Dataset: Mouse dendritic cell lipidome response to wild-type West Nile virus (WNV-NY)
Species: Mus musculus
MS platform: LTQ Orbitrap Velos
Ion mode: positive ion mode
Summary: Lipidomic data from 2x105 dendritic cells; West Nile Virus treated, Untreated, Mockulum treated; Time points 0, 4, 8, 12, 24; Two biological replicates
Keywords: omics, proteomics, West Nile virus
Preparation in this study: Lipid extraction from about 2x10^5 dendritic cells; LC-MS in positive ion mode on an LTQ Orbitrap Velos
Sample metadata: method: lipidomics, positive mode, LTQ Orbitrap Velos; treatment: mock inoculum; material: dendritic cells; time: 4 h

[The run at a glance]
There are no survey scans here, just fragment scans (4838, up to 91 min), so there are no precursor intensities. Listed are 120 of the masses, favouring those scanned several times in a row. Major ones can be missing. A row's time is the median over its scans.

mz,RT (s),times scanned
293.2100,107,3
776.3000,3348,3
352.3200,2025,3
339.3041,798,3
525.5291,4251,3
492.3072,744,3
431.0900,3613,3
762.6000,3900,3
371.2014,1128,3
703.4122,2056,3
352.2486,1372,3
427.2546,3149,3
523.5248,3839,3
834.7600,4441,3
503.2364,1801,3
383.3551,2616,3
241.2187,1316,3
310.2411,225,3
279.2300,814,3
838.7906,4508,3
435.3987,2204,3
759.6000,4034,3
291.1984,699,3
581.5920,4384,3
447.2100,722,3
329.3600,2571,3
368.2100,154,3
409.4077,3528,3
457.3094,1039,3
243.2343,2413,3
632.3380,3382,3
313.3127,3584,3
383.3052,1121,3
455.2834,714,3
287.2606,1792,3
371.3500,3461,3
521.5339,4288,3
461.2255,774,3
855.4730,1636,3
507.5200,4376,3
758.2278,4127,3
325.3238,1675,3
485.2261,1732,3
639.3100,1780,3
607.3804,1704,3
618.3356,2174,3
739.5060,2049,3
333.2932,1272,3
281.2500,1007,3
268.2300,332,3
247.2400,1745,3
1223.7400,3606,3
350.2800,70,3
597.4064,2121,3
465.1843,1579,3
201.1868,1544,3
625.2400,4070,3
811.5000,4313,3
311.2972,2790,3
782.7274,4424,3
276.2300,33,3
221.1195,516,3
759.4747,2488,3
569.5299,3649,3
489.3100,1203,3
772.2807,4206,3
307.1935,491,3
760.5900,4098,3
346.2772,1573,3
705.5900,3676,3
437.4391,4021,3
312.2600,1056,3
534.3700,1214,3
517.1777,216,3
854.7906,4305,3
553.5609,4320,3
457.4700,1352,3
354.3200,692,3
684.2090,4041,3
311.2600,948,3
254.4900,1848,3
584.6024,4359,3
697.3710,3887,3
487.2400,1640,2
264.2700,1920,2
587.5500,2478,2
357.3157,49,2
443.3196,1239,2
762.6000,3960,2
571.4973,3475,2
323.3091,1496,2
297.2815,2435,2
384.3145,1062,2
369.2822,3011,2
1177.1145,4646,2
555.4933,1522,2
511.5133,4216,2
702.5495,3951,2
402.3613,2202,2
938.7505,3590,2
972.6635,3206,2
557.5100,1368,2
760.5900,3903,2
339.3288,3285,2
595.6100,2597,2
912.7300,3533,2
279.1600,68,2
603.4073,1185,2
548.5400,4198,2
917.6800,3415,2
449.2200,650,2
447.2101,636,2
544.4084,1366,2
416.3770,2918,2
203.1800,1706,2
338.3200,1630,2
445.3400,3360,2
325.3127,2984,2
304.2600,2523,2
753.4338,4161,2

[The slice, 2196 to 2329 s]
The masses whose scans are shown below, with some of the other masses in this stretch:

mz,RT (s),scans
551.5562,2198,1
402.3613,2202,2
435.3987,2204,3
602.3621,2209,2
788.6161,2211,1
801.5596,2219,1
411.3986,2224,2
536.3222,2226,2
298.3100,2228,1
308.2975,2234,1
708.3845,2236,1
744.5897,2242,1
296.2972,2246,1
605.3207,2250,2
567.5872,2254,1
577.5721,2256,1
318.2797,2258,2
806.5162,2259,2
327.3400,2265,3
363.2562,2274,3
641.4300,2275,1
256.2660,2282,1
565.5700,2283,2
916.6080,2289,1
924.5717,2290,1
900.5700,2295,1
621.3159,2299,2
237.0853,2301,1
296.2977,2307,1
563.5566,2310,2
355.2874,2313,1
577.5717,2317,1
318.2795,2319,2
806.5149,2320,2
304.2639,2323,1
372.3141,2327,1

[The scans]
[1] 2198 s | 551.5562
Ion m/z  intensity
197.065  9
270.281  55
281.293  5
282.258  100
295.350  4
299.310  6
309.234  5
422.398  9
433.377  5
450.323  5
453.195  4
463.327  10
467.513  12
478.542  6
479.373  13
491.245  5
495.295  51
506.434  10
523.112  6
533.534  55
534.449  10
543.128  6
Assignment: Tentative composition C35H71N2O2+. (p = 0.58)

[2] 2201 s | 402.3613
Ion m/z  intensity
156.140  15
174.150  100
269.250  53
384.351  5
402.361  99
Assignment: Ion C23H48NO4+, likely [M+H]+ of C23H47NO4; structure open. (p = 0.98)

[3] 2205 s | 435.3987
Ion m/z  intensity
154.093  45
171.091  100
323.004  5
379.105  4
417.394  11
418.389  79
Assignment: The ion is C27H51N2O2+. This scan alone may not settle the call.

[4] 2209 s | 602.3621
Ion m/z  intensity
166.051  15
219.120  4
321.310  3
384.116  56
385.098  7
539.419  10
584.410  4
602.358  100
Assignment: The ion is C34H49N3NaO5+. This scan alone may not settle the call.

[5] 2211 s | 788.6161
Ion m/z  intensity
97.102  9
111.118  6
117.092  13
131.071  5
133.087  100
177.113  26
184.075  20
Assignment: Peaks explained: 177.113 C8H17O4+, 133.087 C6H13O3+, 117.092 C6H13O2+. [M+NH4]+ of C40H82O13; a weak lead is CCCCCCCCCCCCCCCCOCCOCCOCCOCCOCCOCCOCCOCCOCCOCCOCCOCCO or something close to it. (p = 0.52).
Chance of each structure for C40H82O13 [M+NH4]+:
  CCCCCCCCCCCCCCCCOCCOCCOCCOCCOCCOCCOCCOCCOCCOCCOCCOCCO (0.40)
  CCCCCCCCC(CCCCCC)COCCOCCOCCOCCOCCOCCOCCOCCOCCOCCOCCOCCO (0.04)
  none of these (0.56)

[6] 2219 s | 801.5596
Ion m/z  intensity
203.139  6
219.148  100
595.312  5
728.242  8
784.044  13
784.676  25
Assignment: Tentative composition C48H73N4O6+. Another ion of the same compound would help confirm this. (p = 0.73)

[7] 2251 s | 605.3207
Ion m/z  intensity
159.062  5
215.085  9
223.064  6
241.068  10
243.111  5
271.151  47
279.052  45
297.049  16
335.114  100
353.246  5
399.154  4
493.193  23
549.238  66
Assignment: The ion is C33H51O6P2+. This scan alone may not settle the call. Some main peaks are unassigned, so the spectrum may be mixed.

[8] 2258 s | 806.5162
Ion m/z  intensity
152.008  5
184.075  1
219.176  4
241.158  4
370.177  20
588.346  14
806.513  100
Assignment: [M+Na]+ of C48H69N3O6; a weak lead is CC(C)Cc1cc(Cn2c(=O)n(Cc3cc(CC(C)C)c(O)c(C(C)(C)C)c3)c(=O)n(Cc3cc(CC(C)C)c(O)c(C(C)(C)C)c3)c2=O)cc(C(C)(C)C)c1O or something close to it. (p = 0.51)

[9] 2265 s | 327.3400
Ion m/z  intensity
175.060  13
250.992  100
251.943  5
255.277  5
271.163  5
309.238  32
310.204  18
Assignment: The ion is C20H43N2O+. This scan alone may not settle the call. Some main peaks are unassigned, so the spectrum may be mixed.

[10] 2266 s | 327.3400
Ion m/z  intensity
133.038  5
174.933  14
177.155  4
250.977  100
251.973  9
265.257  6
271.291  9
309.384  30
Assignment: The ion is C20H43N2O+. This scan alone may not settle the call. Some main peaks are unassigned, so the spectrum may be mixed.

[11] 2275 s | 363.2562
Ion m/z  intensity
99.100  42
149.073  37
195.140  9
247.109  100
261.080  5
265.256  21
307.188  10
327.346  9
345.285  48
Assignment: Tentative composition C22H35O4+. Some main peaks are unassigned, so the spectrum may be mixed.

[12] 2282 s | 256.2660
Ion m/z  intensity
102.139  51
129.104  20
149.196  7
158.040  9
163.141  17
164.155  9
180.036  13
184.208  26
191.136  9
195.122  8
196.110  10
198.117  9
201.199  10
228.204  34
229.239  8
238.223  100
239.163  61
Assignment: Tentative composition C16H34NO+. This scan alone may not settle the call.

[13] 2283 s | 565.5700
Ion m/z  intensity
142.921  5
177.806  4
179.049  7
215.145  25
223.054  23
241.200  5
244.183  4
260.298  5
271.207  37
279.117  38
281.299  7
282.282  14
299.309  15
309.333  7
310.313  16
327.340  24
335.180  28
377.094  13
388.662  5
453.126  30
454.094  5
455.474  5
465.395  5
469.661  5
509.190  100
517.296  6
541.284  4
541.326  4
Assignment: Assigned product ions: 327.340 C20H43N2O+, 310.313 C20H40NO+. Tentative composition C36H73N2O2+.

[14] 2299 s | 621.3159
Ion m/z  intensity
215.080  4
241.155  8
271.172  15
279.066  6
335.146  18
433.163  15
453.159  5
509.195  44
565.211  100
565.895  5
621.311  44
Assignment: The ion is C33H51O7P2+. This scan alone may not settle the call. Some main peaks are unassigned, so the spectrum may be mixed.

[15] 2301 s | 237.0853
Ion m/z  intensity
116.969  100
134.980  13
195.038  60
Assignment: Reads as calcium adduct ion (CaC8H21O3S+). (p = 0.93)

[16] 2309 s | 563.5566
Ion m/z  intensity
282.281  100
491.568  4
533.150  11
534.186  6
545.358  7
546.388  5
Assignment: Tentative composition C36H71N2O2+. (p = 0.88)

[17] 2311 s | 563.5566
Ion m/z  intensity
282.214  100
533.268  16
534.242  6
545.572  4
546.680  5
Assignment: Tentative composition C36H71N2O2+. This scan alone may not settle the call. Some main peaks are unassigned, so the spectrum may be mixed.

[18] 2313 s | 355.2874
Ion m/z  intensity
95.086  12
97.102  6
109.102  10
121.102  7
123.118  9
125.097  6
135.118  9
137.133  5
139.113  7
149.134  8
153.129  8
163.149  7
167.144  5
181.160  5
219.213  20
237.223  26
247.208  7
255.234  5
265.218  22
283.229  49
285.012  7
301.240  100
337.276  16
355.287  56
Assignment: Peaks explained: 301.240 C17H33O4+, 283.229 C17H31O3+. The ion is C21H39O4+. (p = 0.96).
Chance of each structure for C21H38O4 [M+H]+:
  1,6-dioxacyclotricosane-7,23-dione, O=C1CCCCCCCCCCCCCCCC(=O)OCCCCO1 (0.13)
  none of these (0.87)

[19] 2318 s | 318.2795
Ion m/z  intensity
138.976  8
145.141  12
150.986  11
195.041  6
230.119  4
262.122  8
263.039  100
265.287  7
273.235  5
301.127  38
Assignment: The ion is C19H37NNaO+. Another ion of the same compound would help confirm this. Some main peaks are unassigned, so the spectrum may be mixed.

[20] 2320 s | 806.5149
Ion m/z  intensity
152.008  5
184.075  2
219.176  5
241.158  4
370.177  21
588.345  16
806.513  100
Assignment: Assigned ions: 588.345 C33H47N3NaO5+, 370.177 C18H25N3NaO4+, 219.176 C15H23O+, 152.008 C3H3N3NaO3+. [M+Na]+ of C48H69N3O6; a weak lead is CC(C)Cc1cc(Cn2c(=O)n(Cc3cc(CC(C)C)c(O)c(C(C)(C)C)c3)c(=O)n(Cc3cc(CC(C)C)c(O)c(C(C)(C)C)c3)c2=O)cc(C(C)(C)C)c1O or something close to it. (p = 0.51)

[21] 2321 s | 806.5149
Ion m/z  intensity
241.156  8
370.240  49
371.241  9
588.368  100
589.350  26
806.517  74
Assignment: Tentative composition C48H69N3NaO6+. This scan alone may not settle the call.

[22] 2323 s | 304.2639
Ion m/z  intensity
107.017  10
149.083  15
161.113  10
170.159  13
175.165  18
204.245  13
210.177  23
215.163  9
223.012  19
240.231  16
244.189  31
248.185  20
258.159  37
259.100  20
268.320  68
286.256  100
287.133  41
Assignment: The ion is C18H35NNaO+. Another ion of the same compound would help confirm this.

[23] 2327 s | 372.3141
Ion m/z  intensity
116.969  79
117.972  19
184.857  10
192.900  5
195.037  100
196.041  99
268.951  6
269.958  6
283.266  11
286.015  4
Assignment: Tentative composition C21H42NO4+. This scan alone may not settle the call. Some main peaks are unassigned, so the spectrum may be mixed.

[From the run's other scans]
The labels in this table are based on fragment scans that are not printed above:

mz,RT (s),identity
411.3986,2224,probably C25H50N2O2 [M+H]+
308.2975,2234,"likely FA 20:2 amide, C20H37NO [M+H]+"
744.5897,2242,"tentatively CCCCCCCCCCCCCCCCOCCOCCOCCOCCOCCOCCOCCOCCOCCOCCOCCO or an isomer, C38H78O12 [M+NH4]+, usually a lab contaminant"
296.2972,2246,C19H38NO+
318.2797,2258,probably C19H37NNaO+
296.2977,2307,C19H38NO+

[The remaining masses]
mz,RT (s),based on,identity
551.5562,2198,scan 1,tentatively C35H71N2O2+
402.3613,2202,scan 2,probably C23H47NO4 [M+H]+
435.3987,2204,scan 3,probably C27H51N2O2+
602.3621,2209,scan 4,probably C34H49N3NaO5+
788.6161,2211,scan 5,"tentatively CCCCCCCCCCCCCCCCOCCOCCOCCOCCOCCOCCOCCOCCOCCOCCOCCOCCO or an isomer, C40H82O13 [M+NH4]+, usually a lab contaminant"
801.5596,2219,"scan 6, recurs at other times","tentatively C48H73N4O6+ (perhaps background, or a peak's tail)"
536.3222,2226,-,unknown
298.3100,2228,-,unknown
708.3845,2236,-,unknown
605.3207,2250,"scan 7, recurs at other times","probably C33H51O6P2+ (the spectrum may be mixed) (perhaps background, or a peak's tail)"
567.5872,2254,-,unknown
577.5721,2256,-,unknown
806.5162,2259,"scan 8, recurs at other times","tentatively CC(C)Cc1cc(Cn2c(=O)n(Cc3cc(CC(C)C)c(O)c(C(C)(C)C)c3)c(=O)n(Cc3cc(CC(C)C)c(O)c(C(C)(C)C)c3)c2=O)cc(C(C)(C)C)c1O or an isomer, C48H69N3O6 [M+Na]+, usually a lab contaminant (perhaps background, or a peak's tail)"
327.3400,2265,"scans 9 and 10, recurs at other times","probably C20H43N2O+ (the spectrum may be mixed) (perhaps background, or a peak's tail)"
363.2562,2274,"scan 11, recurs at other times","tentatively C22H35O4+ (the spectrum may be mixed) (perhaps background, or a peak's tail)"
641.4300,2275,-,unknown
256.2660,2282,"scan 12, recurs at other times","tentatively C16H34NO+ (perhaps background, or a peak's tail)"
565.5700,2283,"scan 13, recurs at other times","tentatively C36H73N2O2+ (perhaps background, or a peak's tail)"
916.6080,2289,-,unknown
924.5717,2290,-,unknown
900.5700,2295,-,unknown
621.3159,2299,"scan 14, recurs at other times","probably C33H51O7P2+ (the spectrum may be mixed) (perhaps background, or a peak's tail)"
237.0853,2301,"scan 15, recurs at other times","probably a calcium adduct ion (perhaps background, or a peak's tail)"
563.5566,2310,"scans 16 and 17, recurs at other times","tentatively C36H71N2O2+ (perhaps background, or a peak's tail)"
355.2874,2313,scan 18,C21H39O4+
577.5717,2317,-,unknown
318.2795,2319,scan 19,probably C19H37NNaO+ (the spectrum may be mixed)
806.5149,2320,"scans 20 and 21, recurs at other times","tentatively CC(C)Cc1cc(Cn2c(=O)n(Cc3cc(CC(C)C)c(O)c(C(C)(C)C)c3)c(=O)n(Cc3cc(CC(C)C)c(O)c(C(C)(C)C)c3)c2=O)cc(C(C)(C)C)c1O or an isomer, C48H69N3O6 [M+Na]+, usually a lab contaminant (perhaps background, or a peak's tail)"
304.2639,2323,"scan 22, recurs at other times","probably C18H35NNaO+ (perhaps background, or a peak's tail)"
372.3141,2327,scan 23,tentatively C21H42NO4+ (the spectrum may be mixed)